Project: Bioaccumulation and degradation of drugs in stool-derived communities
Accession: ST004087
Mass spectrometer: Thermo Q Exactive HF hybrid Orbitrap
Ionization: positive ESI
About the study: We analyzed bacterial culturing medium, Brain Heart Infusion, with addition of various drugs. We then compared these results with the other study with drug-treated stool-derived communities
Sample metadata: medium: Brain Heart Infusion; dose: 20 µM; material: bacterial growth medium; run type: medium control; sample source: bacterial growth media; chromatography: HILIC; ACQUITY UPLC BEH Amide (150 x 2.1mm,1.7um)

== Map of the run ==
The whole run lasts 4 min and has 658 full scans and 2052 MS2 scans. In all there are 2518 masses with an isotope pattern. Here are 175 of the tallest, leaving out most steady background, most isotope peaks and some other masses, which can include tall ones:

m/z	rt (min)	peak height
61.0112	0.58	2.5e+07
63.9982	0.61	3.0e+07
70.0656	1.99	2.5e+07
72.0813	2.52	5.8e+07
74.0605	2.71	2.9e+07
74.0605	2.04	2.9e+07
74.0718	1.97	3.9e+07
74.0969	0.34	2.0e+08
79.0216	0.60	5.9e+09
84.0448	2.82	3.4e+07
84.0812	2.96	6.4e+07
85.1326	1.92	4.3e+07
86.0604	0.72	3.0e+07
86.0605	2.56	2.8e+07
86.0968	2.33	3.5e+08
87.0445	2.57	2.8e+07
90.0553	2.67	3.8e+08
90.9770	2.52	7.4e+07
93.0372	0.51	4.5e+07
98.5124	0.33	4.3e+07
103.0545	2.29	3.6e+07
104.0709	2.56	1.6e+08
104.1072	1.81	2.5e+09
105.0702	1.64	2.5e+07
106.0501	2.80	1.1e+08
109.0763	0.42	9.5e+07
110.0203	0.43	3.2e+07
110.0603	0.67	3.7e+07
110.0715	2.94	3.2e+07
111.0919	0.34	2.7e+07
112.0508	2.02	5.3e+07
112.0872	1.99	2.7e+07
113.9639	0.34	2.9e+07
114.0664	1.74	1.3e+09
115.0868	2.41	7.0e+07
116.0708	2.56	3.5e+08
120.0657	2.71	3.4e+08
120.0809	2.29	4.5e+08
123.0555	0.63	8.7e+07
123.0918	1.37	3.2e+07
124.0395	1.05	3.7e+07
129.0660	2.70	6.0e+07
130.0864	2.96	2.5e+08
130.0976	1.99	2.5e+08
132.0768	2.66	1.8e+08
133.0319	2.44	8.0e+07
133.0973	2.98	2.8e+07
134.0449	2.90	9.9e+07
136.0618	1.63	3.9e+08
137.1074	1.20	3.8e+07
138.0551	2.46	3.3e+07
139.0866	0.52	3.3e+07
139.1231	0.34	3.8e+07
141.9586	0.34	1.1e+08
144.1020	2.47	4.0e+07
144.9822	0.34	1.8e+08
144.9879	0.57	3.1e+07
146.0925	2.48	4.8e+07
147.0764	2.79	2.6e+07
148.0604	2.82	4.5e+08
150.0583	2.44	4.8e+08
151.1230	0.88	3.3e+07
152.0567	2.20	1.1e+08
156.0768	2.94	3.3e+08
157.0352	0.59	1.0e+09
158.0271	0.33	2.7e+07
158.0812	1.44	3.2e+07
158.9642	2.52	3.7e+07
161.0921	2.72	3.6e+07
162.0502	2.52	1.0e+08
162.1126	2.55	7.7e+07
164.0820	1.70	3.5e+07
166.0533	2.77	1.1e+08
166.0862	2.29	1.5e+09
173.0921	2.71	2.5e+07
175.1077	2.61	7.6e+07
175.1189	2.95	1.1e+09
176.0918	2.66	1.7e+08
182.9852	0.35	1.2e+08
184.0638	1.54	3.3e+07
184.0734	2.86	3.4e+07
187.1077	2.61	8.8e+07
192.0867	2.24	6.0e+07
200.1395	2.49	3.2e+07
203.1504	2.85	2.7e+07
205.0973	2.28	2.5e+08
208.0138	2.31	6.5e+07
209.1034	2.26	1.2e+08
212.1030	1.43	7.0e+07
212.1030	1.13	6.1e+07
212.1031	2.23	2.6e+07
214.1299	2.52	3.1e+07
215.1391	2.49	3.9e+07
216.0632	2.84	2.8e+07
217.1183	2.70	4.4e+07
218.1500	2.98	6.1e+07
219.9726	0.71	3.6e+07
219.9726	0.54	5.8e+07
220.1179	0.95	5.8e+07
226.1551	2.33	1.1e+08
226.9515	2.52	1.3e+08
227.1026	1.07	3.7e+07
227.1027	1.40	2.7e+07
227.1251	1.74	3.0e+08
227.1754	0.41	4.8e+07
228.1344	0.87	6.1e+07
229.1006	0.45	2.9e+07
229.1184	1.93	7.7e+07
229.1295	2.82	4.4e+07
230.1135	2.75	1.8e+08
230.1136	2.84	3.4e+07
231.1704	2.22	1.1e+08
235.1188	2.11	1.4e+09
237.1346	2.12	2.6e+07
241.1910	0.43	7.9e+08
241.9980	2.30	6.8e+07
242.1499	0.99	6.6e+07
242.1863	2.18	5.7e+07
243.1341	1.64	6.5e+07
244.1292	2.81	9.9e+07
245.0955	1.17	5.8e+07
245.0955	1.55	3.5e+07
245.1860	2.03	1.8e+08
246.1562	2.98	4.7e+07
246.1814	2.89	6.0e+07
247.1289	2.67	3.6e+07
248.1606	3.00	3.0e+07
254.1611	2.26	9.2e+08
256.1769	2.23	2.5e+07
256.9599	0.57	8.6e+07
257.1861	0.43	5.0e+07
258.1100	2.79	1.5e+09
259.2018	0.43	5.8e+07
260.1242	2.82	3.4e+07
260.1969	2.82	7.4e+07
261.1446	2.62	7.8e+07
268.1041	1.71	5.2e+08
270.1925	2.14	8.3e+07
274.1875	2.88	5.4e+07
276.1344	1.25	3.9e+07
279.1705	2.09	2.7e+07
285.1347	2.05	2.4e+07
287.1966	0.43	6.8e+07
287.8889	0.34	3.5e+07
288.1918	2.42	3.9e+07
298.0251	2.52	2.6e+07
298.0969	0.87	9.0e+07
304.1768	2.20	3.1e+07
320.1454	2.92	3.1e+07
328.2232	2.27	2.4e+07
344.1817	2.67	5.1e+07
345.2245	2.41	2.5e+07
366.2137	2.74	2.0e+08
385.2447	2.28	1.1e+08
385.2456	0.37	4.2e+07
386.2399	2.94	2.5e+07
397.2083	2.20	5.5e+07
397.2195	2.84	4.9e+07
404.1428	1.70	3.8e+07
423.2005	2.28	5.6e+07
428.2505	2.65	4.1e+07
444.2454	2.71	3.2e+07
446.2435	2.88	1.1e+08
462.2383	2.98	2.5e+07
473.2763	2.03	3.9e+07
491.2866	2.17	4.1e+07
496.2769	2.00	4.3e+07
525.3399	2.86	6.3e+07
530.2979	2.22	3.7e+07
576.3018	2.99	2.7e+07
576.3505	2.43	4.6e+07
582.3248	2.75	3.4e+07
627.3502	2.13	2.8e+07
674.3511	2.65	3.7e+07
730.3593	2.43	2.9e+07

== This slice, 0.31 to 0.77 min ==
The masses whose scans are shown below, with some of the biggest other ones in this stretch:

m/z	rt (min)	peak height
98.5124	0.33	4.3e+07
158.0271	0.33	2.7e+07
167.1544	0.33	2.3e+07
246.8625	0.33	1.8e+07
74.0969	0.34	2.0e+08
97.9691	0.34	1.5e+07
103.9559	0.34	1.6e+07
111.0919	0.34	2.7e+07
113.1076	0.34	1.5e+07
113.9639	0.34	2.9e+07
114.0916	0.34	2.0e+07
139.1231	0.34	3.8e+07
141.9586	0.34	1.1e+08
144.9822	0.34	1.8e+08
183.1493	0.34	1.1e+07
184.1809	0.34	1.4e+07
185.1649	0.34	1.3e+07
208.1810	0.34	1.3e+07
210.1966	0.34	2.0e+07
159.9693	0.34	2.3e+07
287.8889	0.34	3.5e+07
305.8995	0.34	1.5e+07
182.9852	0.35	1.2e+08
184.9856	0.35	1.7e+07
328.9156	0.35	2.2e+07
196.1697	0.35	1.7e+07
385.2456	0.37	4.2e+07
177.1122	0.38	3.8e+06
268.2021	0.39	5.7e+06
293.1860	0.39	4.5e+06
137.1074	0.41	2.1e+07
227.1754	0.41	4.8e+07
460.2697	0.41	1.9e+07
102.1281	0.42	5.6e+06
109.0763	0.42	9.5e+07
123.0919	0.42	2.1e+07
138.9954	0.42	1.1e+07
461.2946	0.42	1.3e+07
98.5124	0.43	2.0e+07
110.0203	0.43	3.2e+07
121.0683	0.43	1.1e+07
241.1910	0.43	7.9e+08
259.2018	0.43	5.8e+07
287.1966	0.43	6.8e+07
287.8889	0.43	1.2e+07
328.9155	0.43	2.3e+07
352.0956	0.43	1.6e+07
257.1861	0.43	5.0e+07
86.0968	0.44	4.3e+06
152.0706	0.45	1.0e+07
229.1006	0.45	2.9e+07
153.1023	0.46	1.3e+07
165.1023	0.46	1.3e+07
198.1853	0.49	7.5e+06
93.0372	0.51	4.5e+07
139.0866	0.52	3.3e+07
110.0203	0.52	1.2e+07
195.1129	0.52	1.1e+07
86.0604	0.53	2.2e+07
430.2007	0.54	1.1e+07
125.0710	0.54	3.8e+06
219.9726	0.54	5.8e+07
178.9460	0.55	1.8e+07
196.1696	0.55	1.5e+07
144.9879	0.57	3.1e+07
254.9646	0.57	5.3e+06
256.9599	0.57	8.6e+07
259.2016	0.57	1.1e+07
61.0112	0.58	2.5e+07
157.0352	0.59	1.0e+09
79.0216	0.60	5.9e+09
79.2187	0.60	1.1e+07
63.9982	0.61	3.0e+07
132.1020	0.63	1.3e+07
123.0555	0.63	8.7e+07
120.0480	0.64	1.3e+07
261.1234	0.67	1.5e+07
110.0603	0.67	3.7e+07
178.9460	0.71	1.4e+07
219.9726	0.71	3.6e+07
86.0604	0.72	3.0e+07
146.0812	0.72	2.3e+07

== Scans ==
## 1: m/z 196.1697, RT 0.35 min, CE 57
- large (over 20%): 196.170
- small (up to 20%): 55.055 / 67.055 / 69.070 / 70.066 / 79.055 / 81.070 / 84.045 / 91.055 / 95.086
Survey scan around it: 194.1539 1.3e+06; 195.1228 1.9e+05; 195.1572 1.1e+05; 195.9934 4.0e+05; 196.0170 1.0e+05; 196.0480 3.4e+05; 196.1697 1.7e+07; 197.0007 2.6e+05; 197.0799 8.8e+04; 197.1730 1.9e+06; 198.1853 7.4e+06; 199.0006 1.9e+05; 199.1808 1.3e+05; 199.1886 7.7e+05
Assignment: C12H22NO+; most likely C12H21NO as [M+H]+. No structure assigned. Estimated probability 0.74.
Possible structures for C12H21NO [M+H]+ (probability): 5-[(E)-oct-1-enyl]pyrrolidin-2-one, CCCCCCC=CC1CCC(=O)N1: 0.16; not listed: 0.84
Peak formulas, by exact mass: 55.055 C4H7+; 67.055 C5H7+; 69.070 C5H9+; 70.066 C4H8N+; 79.055 C6H7+; 81.070 C6H9+; 84.045 C4H6NO+; 91.055 C7H7+; 95.086 C7H11+; 196.170 C12H22NO+ precursor

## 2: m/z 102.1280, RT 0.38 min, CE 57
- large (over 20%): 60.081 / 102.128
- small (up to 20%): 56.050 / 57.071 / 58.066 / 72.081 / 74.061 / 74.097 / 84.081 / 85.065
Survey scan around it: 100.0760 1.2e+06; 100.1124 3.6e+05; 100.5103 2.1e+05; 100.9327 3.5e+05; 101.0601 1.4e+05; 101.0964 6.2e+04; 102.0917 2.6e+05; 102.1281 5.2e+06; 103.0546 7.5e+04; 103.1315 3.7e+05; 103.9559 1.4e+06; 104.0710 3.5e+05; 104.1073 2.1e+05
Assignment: The ion is C6H16N+. Estimated probability 1.00. Class: Organonitrogen compounds.
Peak formulas, by exact mass: 57.071 C4H9+; 58.066 C3H8N+; 60.081 C3H10N+; 72.081 C4H10N+; 74.097 C4H12N+; 102.128 C6H16N+ precursor

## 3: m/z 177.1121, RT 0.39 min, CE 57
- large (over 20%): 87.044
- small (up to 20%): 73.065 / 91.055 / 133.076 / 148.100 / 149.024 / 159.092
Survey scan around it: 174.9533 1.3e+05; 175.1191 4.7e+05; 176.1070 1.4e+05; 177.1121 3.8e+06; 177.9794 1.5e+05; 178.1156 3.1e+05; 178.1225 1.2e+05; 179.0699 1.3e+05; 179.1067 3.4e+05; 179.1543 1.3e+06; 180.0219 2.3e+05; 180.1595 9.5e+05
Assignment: C8H17O4+; most likely C8H16O4 as [M+H]+. No structure assigned. Estimated probability 0.99.
Possible structures for C8H16O4 [M+H]+ (probability): 2-(2-ethoxyethoxy)ethyl acetate, CCOCCOCCOC(C)=O: 0.46; not listed: 0.54
Peak formulas, by exact mass: 87.044 C4H7O2+

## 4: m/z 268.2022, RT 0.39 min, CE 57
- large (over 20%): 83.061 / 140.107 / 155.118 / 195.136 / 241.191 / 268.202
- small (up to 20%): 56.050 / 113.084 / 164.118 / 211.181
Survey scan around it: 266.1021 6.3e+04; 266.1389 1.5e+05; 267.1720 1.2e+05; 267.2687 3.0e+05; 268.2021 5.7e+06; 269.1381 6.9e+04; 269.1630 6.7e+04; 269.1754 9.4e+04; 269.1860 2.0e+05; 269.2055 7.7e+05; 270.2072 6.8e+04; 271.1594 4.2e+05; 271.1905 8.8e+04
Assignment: C14H26N3O2+; most likely C12H22N2O2 as [M+CH3CN+H]+. No structure assigned. This ion alone may not settle the call. Estimated probability 0.76.
Peak formulas, by exact mass: 56.050 C3H6N+; 83.061 C4H7N2+; 140.107 C8H14NO+; 155.118 C8H15N2O+; 164.118 C9H14N3+; 195.136 C10H17N3O+•; 211.181 C12H23N2O+; 241.191 C13H25N2O2+; 268.202 C14H26N3O2+ precursor

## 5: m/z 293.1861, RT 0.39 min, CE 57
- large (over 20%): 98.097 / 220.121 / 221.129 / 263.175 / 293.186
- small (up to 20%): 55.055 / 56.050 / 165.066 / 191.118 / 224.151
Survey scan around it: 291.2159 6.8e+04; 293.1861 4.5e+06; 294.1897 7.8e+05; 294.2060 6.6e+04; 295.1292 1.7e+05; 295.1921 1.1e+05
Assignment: C16H25N2O3+; most likely C16H24N2O3 as [M+H]+. No structure assigned. Estimated probability 0.82.
Peak formulas, by exact mass: 55.055 C4H7+; 56.050 C3H6N+; 98.097 C6H12N+; 165.066 C8H9N2O2+; 191.118 C11H15N2O+; 220.121 C12H16N2O2+•; 221.129 C12H17N2O2+; 263.175 C15H23N2O2+; 293.186 C16H25N2O3+ precursor

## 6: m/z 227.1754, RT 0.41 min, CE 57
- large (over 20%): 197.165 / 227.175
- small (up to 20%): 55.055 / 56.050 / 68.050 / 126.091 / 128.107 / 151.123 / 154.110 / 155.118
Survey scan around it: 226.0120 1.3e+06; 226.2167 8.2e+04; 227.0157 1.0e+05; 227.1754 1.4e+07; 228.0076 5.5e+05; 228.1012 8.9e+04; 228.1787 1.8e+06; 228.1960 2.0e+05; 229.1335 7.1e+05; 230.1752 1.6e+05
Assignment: C12H23N2O2+; most likely C12H22N2O2 as [M+H]+. No structure assigned. Estimated probability 0.86.
Peak formulas, by exact mass: 55.055 C4H7+; 56.050 C3H6N+; 68.050 C4H6N+; 126.091 C7H12NO+; 128.107 C7H14NO+; 151.123 C9H15N2+; 155.118 C8H15N2O+; 197.165 C11H21N2O+; 227.175 C12H23N2O2+ precursor

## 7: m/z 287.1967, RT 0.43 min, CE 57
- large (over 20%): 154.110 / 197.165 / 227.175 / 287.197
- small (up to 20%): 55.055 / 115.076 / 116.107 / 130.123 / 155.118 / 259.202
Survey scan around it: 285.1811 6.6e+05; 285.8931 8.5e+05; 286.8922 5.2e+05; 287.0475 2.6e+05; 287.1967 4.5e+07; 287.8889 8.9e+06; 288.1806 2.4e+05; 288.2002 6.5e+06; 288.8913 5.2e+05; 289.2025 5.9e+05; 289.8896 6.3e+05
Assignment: Best ion formula, uncertain: C14H27N2O4+. Estimated probability 0.89.
Peak formulas, by exact mass: 55.055 C4H7+; 115.076 C6H11O2+; 116.107 C6H14NO+; 130.123 C7H16NO+; 155.118 C8H15N2O+; 197.165 C11H21N2O+; 227.175 C12H23N2O2+; 259.202 C13H27N2O3+; 287.197 C14H27N2O4+ precursor

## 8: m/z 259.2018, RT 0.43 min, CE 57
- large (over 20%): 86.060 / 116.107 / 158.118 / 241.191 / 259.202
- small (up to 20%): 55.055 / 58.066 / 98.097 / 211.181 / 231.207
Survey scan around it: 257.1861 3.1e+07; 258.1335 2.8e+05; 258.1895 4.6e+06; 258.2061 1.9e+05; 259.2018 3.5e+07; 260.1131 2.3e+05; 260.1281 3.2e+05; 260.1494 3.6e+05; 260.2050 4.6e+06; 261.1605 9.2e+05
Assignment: Elutes with scan 7, which has this ion among its fragments, so it may be a piece broken off in the ion source. From this scan alone: Best ion formula, uncertain: C13H27N2O3+. Estimated probability 0.88. Class: Carboxylic acids and derivatives.
Peak formulas, by exact mass: 55.055 C4H7+; 58.066 C3H8N+; 86.060 C4H8NO+; 98.097 C6H12N+; 116.107 C6H14NO+; 158.118 C8H16NO2+; 211.181 C12H23N2O+; 231.207 C12H27N2O2+; 241.191 C13H25N2O2+; 259.202 C13H27N2O3+ precursor

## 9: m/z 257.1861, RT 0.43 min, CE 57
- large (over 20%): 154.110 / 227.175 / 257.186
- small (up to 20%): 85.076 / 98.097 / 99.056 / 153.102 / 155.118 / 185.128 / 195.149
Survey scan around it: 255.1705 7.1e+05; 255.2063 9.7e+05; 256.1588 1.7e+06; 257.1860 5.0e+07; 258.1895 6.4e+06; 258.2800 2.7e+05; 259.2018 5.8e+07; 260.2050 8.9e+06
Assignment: Best ion formula, uncertain: C13H25N2O3+. Estimated probability 0.80.
Peak formulas, by exact mass: 85.076 C4H9N2+; 98.097 C6H12N+; 99.056 C4H7N2O+; 153.102 C8H13N2O+; 155.118 C8H15N2O+; 185.128 C9H17N2O2+; 195.149 C11H19N2O+; 227.175 C12H23N2O2+; 257.186 C13H25N2O3+ precursor

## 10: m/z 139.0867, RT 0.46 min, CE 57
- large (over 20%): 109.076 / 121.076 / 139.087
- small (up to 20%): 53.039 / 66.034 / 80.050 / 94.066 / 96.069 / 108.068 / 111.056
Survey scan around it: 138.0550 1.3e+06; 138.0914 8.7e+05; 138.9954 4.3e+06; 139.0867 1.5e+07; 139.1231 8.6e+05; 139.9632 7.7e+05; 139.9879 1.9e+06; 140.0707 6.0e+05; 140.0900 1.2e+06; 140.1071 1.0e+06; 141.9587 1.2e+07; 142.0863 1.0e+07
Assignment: C7H11N2O+; most likely C7H10N2O as [M+H]+. No structure assigned. Estimated probability 0.90.
Possible structures for C7H10N2O [M+H]+ (probability): 2-(3-methylpyrazin-2-yl)ethanol, Cc1nccnc1CCO: 0.30; 2-(6-methylpyrazin-2-yl)ethanol, Cc1cncc(CCO)n1: 0.21; 2-(5-methylpyrazin-2-yl)ethanol, Cc1cnc(CCO)cn1: 0.05; 3-(2-methyl-1H-imidazol-5-yl)prop-2-en-1-ol, Cc1ncc(C=CCO)[nH]1: 0.03; not listed: 0.41
Peak formulas, by exact mass: 53.039 C4H5+; 66.034 C4H4N+; 80.050 C5H6N+; 94.066 C6H8N+; 108.068 C6H8N2+•; 109.076 C6H9N2+; 111.056 C5H7N2O+; 121.076 C7H9N2+; 139.087 C7H11N2O+ precursor

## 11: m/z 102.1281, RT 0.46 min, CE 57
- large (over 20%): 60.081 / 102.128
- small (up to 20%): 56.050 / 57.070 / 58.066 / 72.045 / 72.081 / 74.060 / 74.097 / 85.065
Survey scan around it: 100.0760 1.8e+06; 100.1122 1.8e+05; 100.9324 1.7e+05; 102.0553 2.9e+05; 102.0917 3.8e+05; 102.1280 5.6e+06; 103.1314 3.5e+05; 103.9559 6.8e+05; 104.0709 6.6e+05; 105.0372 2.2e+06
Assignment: The ion is C6H16N+. Estimated probability 0.99. Class: Organonitrogen compounds.
Peak formulas, by exact mass: 57.070 C4H9+; 58.066 C3H8N+; 60.081 C3H10N+; 72.081 C4H10N+; 74.097 C4H12N+; 102.128 C6H16N+ precursor

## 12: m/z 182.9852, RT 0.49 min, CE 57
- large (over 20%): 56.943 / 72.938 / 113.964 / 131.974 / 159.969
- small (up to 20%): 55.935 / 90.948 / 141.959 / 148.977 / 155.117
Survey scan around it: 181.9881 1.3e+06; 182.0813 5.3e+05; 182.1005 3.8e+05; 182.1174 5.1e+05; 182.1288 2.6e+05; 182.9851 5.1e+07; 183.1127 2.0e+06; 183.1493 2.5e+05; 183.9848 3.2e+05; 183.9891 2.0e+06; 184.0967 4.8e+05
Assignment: Reads as inorganic or metal-containing ion. Estimated probability 0.80.

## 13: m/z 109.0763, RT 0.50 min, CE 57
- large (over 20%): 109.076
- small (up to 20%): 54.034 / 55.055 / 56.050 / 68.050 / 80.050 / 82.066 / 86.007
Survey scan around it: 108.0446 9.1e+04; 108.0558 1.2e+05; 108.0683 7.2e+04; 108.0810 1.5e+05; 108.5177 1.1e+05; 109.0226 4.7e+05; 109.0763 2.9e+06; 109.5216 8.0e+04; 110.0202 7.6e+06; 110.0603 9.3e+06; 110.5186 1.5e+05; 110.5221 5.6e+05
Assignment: The ion is C6H9N2+. Estimated probability 1.00.
Peak formulas, by exact mass: 54.034 C3H4N+; 55.055 C4H7+; 56.050 C3H6N+; 68.050 C4H6N+; 80.050 C5H6N+; 82.066 C5H8N+; 109.076 C6H9N2+ precursor

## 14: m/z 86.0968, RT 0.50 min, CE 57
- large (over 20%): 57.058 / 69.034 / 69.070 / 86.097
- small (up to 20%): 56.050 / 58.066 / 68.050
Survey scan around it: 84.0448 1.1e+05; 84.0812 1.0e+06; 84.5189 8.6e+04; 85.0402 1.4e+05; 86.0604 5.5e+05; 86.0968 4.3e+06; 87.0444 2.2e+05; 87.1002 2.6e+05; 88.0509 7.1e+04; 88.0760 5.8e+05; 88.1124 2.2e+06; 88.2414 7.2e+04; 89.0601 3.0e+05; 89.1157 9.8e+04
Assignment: C5H12N+; most likely C5H11N as [M+H]+. No structure assigned. Estimated probability 0.80.
Possible structures for C5H11N [M+H]+ (probability): pentan-2-imine, CCCC(C)=N: 0.07; Piperidine, C1CCNCC1: 0.07; not listed: 0.86
Peak formulas, by exact mass: 56.050 C3H6N+; 58.066 C3H8N+; 69.070 C5H9+; 86.097 C5H12N+ precursor

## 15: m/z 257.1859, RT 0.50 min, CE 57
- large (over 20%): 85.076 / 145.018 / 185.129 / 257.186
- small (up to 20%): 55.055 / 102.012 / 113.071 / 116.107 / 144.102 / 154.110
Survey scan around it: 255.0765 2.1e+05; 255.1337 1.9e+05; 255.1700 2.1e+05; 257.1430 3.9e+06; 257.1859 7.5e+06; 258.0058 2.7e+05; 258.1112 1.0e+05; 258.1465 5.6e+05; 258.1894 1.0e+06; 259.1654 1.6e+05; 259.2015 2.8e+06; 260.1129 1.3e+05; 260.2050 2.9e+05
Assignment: Best ion formula, uncertain: C13H25N2O3+. A better scan would help confirm this. Estimated probability 0.79.
Peak formulas, by exact mass: 55.055 C4H7+; 85.076 C4H9N2+; 113.071 C5H9N2O+; 116.107 C6H14NO+; 144.102 C7H14NO2+; 185.129 C9H17N2O2+; 257.186 C13H25N2O3+ precursor

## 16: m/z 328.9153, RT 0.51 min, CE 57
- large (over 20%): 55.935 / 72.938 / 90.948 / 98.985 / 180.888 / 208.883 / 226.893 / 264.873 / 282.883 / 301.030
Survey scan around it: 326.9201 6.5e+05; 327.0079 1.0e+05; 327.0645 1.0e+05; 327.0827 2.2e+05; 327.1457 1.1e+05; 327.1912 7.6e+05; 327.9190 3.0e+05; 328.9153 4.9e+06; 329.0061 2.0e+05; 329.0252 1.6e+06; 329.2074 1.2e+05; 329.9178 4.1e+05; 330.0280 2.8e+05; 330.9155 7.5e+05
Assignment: Reads as inorganic or metal-containing ion. Estimated probability 0.80.

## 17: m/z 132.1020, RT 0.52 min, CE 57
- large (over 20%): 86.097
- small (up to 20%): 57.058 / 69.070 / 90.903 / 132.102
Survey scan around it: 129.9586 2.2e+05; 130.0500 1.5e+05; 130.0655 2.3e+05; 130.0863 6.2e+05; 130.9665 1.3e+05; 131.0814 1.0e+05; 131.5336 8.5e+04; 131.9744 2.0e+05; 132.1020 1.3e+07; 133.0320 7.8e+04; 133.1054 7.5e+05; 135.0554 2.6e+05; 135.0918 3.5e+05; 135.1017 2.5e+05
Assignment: C6H14NO2+; most likely C6H13NO2 as [M+H]+. No structure assigned. Estimated probability 0.89. Class: Carboxylic acids and derivatives.
Possible structures for C6H13NO2 [M+H]+ (probability): Leucine, CC(C)CC(N)C(=O)O: 0.17; Norleucine, CCCCC(N)C(=O)O: 0.04; Isoleucine, CCC(C)C(N)C(=O)O: 0.03; not listed: 0.76
Peak formulas, by exact mass: 69.070 C5H9+; 86.097 C5H12N+; 132.102 C6H14NO2+ precursor

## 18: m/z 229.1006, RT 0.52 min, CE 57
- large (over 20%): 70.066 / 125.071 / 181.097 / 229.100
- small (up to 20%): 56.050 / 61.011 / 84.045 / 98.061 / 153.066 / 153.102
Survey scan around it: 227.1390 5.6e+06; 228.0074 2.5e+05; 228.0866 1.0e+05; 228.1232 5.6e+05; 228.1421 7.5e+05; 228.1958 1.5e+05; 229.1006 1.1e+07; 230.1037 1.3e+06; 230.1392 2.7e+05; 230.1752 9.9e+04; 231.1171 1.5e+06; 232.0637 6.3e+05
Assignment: The ion is C10H17N2O2S+. Estimated probability 1.00.
Peak formulas, by exact mass: 70.066 C4H8N+; 84.045 C4H6NO+; 125.071 C6H9N2O+; 153.102 C8H13N2O+; 181.097 C9H13N2O2+; 229.100 C10H17N2O2S+ precursor

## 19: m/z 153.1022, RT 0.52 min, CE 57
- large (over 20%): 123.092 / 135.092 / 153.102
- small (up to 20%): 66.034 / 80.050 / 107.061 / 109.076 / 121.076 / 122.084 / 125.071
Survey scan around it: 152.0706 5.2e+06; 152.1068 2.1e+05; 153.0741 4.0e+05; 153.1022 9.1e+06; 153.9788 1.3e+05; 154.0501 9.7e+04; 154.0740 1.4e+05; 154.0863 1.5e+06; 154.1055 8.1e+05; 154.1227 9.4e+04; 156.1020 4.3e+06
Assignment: Elutes with scan 9, which has this ion among its fragments, so it may be a piece broken off in the ion source. From this scan alone: The ion is C8H13N2O+. Estimated probability 1.00. Class: Diazines.
Peak formulas, by exact mass: 66.034 C4H4N+; 80.050 C5H6N+; 107.061 C6H7N2+; 109.076 C6H9N2+; 123.092 C7H11N2+; 125.071 C6H9N2O+; 135.092 C8H11N2+; 153.102 C8H13N2O+ precursor

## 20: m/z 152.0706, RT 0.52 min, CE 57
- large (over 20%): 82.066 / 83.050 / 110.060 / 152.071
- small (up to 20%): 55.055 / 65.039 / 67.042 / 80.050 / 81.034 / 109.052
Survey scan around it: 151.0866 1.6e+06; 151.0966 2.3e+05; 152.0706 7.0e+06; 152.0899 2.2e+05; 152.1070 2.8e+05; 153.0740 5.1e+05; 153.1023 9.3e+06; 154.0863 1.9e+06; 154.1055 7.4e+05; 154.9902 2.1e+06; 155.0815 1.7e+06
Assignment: The ion is C8H10NO2+. Estimated probability 1.00.
Peak formulas, by exact mass: 55.055 C4H7+; 65.039 C5H5+; 80.050 C5H6N+; 81.034 C5H5O+; 82.066 C5H8N+; 83.050 C5H7O+; 110.060 C6H8NO+; 152.071 C8H10NO2+ precursor

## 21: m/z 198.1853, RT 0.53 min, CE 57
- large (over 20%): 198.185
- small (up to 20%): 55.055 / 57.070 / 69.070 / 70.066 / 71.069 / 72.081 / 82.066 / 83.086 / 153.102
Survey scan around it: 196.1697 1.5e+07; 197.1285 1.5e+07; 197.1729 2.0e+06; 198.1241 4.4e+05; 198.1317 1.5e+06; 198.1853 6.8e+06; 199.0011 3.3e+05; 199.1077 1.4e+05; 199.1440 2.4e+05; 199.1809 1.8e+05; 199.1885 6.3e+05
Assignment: [M+H]+ of C12H23NO; best candidate, uncertain: Azacyclotridecan-2-one, O=C1CCCCCCCCCCCN1. Estimated probability 0.60.
Possible structures (probability): Azacyclotridecan-2-one, O=C1CCCCCCCCCCCN1 as [M+H]+: 0.60; 5-aminododecanoic acid, CCCCCCCC(N)CCCC(=O)O as [M+H-H2O]+: 0.03; not listed: 0.37
Peak formulas, by exact mass: 55.055 C4H7+; 57.070 C4H9+; 69.070 C5H9+; 70.066 C4H8N+; 72.081 C4H10N+; 82.066 C5H8N+; 83.086 C6H11+; 198.185 C12H24NO+ precursor

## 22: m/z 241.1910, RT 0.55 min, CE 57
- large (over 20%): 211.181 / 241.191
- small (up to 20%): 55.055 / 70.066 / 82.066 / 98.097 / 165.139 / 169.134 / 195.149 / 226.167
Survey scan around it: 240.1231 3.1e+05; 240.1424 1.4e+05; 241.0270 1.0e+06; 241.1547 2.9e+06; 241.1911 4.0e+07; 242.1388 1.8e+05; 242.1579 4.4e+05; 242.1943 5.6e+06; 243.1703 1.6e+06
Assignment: C13H25N2O2+; most likely C13H24N2O2 as [M+H]+. No structure assigned. Estimated probability 0.79.
Peak formulas, by exact mass: 55.055 C4H7+; 70.066 C4H8N+; 82.066 C5H8N+; 98.097 C6H12N+; 165.139 C10H17N2+; 169.134 C9H17N2O+; 195.149 C11H19N2O+; 211.181 C12H23N2O+; 241.191 C13H25N2O2+ precursor

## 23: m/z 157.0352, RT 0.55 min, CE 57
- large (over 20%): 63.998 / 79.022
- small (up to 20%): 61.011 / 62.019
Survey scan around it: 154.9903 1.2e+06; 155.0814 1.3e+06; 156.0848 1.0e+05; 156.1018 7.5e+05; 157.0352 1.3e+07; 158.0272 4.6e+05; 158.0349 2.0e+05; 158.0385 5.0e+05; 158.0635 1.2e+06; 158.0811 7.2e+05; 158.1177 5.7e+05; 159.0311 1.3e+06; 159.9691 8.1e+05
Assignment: The ion is C4H13O2S2+. Estimated probability 0.98.
Peak formulas, by exact mass: 61.011 C2H5S+; 79.022 C2H7OS+

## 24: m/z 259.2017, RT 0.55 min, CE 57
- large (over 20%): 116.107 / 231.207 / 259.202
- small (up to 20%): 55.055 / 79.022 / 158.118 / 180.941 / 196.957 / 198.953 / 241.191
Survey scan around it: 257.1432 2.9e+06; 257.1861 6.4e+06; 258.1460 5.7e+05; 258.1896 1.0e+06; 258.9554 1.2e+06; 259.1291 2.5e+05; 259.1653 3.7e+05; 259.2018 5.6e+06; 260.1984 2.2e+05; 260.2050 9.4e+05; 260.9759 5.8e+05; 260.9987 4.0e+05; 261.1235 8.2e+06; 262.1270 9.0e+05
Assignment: C13H27N2O3+; most likely C13H26N2O3 as [M+H]+. No structure assigned. Estimated probability 0.90.
Peak formulas, by exact mass: 55.055 C4H7+; 116.107 C6H14NO+; 158.118 C8H16NO2+; 231.207 C12H27N2O2+; 259.202 C13H27N2O3+ precursor

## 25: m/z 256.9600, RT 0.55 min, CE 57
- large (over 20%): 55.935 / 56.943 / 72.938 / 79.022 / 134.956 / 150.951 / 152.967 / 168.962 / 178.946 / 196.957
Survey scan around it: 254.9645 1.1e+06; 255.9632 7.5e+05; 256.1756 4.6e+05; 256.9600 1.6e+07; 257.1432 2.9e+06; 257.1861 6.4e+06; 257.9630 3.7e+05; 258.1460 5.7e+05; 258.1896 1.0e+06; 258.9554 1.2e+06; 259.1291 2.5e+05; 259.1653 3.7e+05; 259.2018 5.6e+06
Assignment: Reads as inorganic or metal-containing ion. Estimated probability 0.80.

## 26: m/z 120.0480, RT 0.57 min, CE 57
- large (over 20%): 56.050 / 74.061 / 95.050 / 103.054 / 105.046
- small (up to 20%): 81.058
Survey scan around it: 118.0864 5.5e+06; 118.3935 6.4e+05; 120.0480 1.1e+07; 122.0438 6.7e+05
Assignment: The ion is C4H10NOS+. This ion alone may not settle the call.

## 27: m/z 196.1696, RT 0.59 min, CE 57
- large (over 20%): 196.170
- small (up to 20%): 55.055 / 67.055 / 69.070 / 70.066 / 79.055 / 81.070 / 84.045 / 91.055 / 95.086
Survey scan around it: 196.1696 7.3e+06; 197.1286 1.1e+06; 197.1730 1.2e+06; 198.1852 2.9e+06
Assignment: C12H22NO+; most likely C12H21NO as [M+H]+. No structure assigned. Estimated probability 0.74.
Possible structures for C12H21NO [M+H]+ (probability): 5-[(E)-oct-1-enyl]pyrrolidin-2-one, CCCCCCC=CC1CCC(=O)N1: 0.16; not listed: 0.84
Peak formulas, by exact mass: 55.055 C4H7+; 67.055 C5H7+; 69.070 C5H9+; 70.066 C4H8N+; 79.055 C6H7+; 81.070 C6H9+; 84.045 C4H6NO+; 91.055 C7H7+; 95.086 C7H11+; 196.170 C12H22NO+ precursor

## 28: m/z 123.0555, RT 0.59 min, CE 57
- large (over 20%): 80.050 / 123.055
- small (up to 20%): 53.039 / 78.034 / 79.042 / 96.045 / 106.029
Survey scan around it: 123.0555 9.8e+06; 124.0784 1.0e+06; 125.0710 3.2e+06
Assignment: C6H6N2O, seen as [M+H]+. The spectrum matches Nicotinamide, c1cncc(C(N)=O)c1 (MSI level 2). Compound class: Organoheterocyclic compounds > Pyridines and derivatives.
Peak formulas, by exact mass: 53.039 C4H5+; 78.034 C5H4N+; 80.050 C5H6N+; 96.045 C5H6NO+; 106.029 C6H4NO+; 123.055 C6H7N2O+ precursor

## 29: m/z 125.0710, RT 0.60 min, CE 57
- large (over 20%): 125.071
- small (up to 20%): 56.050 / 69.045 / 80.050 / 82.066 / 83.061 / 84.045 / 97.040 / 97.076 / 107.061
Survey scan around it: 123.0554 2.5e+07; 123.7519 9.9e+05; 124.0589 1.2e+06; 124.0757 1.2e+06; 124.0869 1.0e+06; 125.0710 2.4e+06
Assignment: The ion is C6H9N2O+. Estimated probability 1.00.
Peak formulas, by exact mass: 56.050 C3H6N+; 69.045 C3H5N2+; 80.050 C5H6N+; 82.066 C5H8N+; 83.061 C4H7N2+; 84.045 C4H6NO+; 97.040 C4H5N2O+; 97.076 C5H9N2+; 107.061 C6H7N2+; 125.071 C6H9N2O+ precursor

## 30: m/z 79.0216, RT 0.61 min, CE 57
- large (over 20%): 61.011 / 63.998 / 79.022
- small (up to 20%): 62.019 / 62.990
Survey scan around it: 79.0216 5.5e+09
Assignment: [M+H]+ of C2H6OS: Dimethyl sulfoxide, C[S+](C)[O-]. Estimated probability 0.90.
Possible structures for C2H6OS [M+H]+ (probability): Dimethyl sulfoxide, C[S+](C)[O-]: 0.90; not listed: 0.10
Peak formulas, by exact mass: 61.011 C2H5S+; 79.022 C2H7OS+ precursor

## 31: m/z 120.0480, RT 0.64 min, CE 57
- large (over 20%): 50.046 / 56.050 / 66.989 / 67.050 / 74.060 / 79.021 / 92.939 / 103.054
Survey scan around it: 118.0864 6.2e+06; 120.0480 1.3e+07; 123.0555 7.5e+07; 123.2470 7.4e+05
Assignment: The ion is C4H10NOS+. This ion alone may not settle the call.

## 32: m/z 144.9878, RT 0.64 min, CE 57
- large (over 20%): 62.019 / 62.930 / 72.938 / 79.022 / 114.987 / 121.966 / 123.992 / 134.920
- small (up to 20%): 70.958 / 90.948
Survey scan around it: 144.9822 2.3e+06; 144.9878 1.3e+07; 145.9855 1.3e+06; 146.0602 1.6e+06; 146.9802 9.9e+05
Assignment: Reads as inorganic or metal-containing ion. Estimated probability 0.80.

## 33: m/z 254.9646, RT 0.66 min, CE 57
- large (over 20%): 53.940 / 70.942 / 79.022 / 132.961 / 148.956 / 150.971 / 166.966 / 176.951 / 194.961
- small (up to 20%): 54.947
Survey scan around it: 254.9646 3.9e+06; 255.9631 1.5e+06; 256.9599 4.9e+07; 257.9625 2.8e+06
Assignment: Reads as inorganic or metal-containing ion. Estimated probability 0.80.

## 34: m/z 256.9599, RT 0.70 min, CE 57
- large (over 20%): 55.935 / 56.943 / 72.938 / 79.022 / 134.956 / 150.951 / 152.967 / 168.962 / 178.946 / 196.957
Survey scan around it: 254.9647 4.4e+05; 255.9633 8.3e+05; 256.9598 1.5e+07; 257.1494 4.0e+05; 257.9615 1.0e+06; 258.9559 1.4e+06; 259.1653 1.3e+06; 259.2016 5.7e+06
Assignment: Reads as inorganic or metal-containing ion. Estimated probability 0.80.

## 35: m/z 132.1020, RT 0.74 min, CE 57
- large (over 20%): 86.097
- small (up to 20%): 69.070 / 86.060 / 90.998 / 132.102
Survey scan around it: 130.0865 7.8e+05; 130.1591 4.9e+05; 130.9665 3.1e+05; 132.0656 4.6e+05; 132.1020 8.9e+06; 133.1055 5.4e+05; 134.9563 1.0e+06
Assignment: Tentatively Isoleucine, CCC(C)C(N)C(=O)O or a related isomer (C6H13NO2, [M+H]+). Estimated probability 0.53. Class: Carboxylic acids and derivatives.
Peak formulas, by exact mass: 69.070 C5H9+; 86.097 C5H12N+; 132.102 C6H14NO2+ precursor

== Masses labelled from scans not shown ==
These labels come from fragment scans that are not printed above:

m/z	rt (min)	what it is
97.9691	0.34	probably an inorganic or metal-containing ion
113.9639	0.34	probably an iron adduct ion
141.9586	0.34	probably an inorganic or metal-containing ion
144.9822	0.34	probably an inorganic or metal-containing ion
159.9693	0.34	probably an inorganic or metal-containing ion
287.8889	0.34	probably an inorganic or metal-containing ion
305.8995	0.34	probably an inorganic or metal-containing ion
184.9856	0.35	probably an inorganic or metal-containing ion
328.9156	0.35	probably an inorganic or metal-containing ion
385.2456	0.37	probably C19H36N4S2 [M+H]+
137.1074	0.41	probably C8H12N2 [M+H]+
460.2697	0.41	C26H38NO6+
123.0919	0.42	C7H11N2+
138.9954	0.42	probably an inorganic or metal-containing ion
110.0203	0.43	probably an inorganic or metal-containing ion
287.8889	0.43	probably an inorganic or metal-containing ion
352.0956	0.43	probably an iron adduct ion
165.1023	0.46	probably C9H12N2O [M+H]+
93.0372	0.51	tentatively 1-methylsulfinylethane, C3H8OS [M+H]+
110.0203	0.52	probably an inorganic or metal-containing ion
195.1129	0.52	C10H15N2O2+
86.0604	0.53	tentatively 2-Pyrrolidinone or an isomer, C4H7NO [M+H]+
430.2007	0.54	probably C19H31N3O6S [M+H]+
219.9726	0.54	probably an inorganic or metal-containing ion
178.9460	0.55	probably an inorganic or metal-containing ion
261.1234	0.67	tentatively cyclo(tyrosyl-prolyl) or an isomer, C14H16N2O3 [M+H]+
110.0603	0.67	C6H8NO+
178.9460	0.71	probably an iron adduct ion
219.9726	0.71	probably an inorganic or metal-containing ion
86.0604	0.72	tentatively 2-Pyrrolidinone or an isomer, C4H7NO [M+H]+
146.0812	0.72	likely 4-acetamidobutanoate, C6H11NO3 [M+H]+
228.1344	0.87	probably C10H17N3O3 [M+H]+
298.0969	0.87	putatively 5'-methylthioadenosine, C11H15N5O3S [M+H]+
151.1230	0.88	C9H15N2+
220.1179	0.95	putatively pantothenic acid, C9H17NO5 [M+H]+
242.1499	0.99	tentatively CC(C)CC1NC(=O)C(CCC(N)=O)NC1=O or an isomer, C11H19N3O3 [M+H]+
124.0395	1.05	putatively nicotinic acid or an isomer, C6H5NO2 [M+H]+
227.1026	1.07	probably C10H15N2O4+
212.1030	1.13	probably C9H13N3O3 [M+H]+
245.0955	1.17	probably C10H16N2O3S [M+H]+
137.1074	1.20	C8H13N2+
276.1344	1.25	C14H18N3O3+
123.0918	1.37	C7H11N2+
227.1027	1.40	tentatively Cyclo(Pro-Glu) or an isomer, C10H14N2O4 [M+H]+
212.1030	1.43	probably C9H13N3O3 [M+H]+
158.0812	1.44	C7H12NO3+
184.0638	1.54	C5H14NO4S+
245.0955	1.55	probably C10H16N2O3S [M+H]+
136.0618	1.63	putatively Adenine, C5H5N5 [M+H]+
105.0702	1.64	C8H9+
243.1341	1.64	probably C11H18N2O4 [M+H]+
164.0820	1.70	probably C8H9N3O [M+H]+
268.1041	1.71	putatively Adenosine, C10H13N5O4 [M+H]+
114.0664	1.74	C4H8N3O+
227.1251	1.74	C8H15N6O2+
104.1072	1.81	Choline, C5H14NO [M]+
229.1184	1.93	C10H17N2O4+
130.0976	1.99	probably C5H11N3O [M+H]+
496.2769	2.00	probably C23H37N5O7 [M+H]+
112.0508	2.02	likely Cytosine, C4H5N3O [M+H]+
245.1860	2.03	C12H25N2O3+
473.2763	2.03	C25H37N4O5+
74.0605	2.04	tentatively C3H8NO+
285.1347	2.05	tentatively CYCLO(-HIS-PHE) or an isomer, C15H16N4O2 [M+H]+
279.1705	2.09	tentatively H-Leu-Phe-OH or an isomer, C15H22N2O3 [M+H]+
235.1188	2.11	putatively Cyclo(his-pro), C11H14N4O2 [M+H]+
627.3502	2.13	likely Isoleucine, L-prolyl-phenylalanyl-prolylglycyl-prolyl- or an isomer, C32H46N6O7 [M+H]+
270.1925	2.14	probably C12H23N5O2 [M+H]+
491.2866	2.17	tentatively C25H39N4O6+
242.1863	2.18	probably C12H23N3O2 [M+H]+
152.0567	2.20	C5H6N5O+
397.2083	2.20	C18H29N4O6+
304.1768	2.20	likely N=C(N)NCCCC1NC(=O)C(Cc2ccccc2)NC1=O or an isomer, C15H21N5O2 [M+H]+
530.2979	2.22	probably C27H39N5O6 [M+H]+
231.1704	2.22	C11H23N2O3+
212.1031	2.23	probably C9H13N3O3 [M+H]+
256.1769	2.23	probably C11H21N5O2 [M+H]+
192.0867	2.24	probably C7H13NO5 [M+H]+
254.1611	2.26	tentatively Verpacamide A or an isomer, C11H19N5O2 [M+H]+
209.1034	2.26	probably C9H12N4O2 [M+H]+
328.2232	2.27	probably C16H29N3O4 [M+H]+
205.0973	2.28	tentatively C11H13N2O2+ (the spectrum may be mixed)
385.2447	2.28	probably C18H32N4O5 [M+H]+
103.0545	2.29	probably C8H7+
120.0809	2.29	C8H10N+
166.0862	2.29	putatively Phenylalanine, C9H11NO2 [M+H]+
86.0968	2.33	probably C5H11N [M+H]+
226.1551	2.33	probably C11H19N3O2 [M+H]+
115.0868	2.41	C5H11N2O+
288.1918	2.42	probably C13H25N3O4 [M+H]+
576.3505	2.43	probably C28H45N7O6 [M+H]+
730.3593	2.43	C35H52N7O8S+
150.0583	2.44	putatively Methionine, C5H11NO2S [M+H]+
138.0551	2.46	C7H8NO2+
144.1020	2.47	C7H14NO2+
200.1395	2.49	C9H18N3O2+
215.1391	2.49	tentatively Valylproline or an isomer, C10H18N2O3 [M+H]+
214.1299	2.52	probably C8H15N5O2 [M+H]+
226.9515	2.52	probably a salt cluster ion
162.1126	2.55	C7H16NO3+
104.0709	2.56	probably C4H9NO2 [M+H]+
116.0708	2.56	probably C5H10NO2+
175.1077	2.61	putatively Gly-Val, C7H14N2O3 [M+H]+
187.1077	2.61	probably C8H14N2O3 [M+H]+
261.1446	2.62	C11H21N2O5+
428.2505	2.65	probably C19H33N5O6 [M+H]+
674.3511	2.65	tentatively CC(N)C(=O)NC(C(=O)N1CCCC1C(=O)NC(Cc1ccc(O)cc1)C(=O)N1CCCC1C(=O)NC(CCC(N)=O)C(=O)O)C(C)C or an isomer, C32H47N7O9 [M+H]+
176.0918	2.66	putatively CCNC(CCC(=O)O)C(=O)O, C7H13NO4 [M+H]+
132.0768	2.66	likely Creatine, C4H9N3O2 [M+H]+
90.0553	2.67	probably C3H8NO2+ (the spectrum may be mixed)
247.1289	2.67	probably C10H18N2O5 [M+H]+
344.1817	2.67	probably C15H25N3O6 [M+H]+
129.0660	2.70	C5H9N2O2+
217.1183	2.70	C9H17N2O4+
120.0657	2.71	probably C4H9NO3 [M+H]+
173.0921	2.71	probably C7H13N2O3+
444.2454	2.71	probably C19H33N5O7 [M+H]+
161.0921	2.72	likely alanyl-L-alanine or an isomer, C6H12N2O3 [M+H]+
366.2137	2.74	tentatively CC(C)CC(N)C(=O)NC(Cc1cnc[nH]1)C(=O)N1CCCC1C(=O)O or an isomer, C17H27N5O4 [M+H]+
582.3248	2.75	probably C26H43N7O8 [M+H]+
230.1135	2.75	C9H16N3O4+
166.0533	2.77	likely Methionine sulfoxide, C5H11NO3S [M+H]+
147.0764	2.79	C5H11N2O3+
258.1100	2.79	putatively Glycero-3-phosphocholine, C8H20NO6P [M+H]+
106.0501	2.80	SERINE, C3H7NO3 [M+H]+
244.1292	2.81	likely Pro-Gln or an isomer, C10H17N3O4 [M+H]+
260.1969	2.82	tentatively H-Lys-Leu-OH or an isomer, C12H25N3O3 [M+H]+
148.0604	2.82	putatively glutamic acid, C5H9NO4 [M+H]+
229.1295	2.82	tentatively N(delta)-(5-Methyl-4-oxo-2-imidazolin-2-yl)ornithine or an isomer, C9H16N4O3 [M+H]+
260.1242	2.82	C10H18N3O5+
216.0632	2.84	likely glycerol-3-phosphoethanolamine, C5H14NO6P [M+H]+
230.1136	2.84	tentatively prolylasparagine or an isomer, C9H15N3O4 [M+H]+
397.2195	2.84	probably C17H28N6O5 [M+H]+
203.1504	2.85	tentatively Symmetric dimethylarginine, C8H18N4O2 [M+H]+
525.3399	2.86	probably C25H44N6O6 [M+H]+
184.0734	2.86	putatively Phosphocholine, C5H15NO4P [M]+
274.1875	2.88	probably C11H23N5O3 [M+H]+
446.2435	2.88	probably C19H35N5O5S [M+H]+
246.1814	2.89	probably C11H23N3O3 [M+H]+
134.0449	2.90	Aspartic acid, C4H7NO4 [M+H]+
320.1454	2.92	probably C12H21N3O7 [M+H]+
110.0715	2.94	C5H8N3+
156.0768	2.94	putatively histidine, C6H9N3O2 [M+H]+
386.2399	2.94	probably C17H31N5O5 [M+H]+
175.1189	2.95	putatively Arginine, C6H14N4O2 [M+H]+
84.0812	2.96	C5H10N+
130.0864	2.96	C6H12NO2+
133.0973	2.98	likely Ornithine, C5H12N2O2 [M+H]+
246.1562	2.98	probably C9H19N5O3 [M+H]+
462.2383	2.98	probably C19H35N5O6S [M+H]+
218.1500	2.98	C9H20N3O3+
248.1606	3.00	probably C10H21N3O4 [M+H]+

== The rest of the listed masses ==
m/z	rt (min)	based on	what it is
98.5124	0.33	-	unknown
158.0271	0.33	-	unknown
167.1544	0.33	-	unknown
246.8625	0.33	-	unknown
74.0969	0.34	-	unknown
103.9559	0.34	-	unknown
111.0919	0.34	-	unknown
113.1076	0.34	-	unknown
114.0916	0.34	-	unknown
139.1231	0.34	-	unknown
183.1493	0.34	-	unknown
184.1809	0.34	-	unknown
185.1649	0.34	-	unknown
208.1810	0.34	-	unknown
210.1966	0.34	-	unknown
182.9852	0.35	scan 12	probably an inorganic or metal-containing ion
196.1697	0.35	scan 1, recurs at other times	probably C12H21NO [M+H]+ (perhaps background, or a peak's tail)
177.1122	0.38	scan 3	probably C8H16O4 [M+H]+
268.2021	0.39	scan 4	probably C12H22N2O2 [M+CH3CN+H]+
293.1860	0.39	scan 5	probably C16H24N2O3 [M+H]+
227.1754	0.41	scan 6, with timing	C12H23N2O2+, probably an in-source fragment of the molecule that gives 287.1966 (tentatively C14H27N2O4+)
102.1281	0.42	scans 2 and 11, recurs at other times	C6H16N+ (perhaps background, or a peak's tail)
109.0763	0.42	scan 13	C6H9N2+
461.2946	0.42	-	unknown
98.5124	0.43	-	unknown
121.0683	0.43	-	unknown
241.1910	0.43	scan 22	probably C13H24N2O2 [M+H]+
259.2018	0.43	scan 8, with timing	C13H27N2O3+, probably an in-source fragment of the molecule that gives 287.1966 (tentatively C14H27N2O4+)
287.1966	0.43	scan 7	tentatively C14H27N2O4+
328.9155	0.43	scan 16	probably an inorganic or metal-containing ion
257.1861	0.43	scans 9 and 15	tentatively C13H25N2O3+
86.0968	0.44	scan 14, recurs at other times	probably C5H11N [M+H]+ (perhaps background, or a peak's tail)
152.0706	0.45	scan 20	C8H10NO2+
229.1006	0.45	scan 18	C10H17N2O2S+
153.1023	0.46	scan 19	C8H13N2O+
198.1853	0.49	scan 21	tentatively Azacyclotridecan-2-one, C12H23NO [M+H]+, usually a lab contaminant
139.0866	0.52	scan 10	probably C7H10N2O [M+H]+
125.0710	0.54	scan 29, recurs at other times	C6H9N2O+ (perhaps background, or a peak's tail)
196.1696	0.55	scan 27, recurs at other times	probably C12H21NO [M+H]+ (perhaps background, or a peak's tail)
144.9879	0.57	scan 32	probably an inorganic or metal-containing ion
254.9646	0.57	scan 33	probably an inorganic or metal-containing ion
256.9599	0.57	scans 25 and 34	probably an inorganic or metal-containing ion
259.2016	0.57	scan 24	probably C13H26N2O3 [M+H]+
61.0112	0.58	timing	probably [M+H-H2O]+ of the molecule that gives 79.0216 (Dimethyl sulfoxide), usually a lab contaminant
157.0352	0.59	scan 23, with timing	probably [2M+H]+ of the molecule that gives 79.0216 (Dimethyl sulfoxide), usually a lab contaminant
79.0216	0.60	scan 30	Dimethyl sulfoxide, C2H6OS [M+H]+, usually a lab contaminant
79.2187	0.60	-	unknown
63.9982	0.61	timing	probably an in-source fragment of the molecule that gives 79.0216 (Dimethyl sulfoxide), usually a lab contaminant
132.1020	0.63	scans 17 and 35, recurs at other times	tentatively Isoleucine or an isomer, C6H13NO2 [M+H]+ (perhaps background, or a peak's tail)
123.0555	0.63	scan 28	putatively Nicotinamide, C6H6N2O [M+H]+
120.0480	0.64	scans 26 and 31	probably C4H10NOS+
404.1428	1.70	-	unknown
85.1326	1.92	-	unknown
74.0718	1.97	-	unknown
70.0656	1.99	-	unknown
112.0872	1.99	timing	probably [M+H-H2O]+ of the molecule that gives 130.0976 (C5H11N3O)
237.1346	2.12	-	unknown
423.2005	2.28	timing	probably [M+K]+ of the molecule that gives 385.2447 (C18H32N4O5)
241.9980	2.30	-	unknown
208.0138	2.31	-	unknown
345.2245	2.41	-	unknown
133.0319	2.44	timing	probably [M+H-NH3]+ of the molecule that gives 150.0583 (putatively Methionine)
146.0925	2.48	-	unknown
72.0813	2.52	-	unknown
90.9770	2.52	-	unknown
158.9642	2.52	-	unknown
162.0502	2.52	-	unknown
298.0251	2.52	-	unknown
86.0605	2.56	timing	probably [M+H-H2O]+ of the molecule that gives 104.0709 (C4H9NO2)
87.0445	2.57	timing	probably [M+H-NH3]+ of the molecule that gives 104.0709 (C4H9NO2)
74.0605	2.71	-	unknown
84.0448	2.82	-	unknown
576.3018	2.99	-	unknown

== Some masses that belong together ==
- At 0.60 min, 4 masses probably come from one molecule, Dimethyl sulfoxide (C2H6OS), usually a lab contaminant: 79.0216 [M+H]+, 61.0112 [M+H-H2O]+, 157.0352 [2M+H]+ and 63.9982 fragment.
- At 1.99 min, 2 masses probably come from one molecule, C5H11N3O: 130.0976 [M+H]+ and 112.0872 [M+H-H2O]+.
- At 2.28 min, 2 masses probably come from one molecule, C18H32N4O5: 385.2447 [M+H]+ and 423.2005 [M+K]+.
- At 2.44 min, 2 masses probably come from one molecule, putatively Methionine (C5H11NO2S): 150.0583 [M+H]+ and 133.0319 [M+H-NH3]+.
- At 2.56 min, 3 masses probably come from one molecule, C4H9NO2: 104.0709 [M+H]+, 86.0605 [M+H-H2O]+ and 87.0445 [M+H-NH3]+.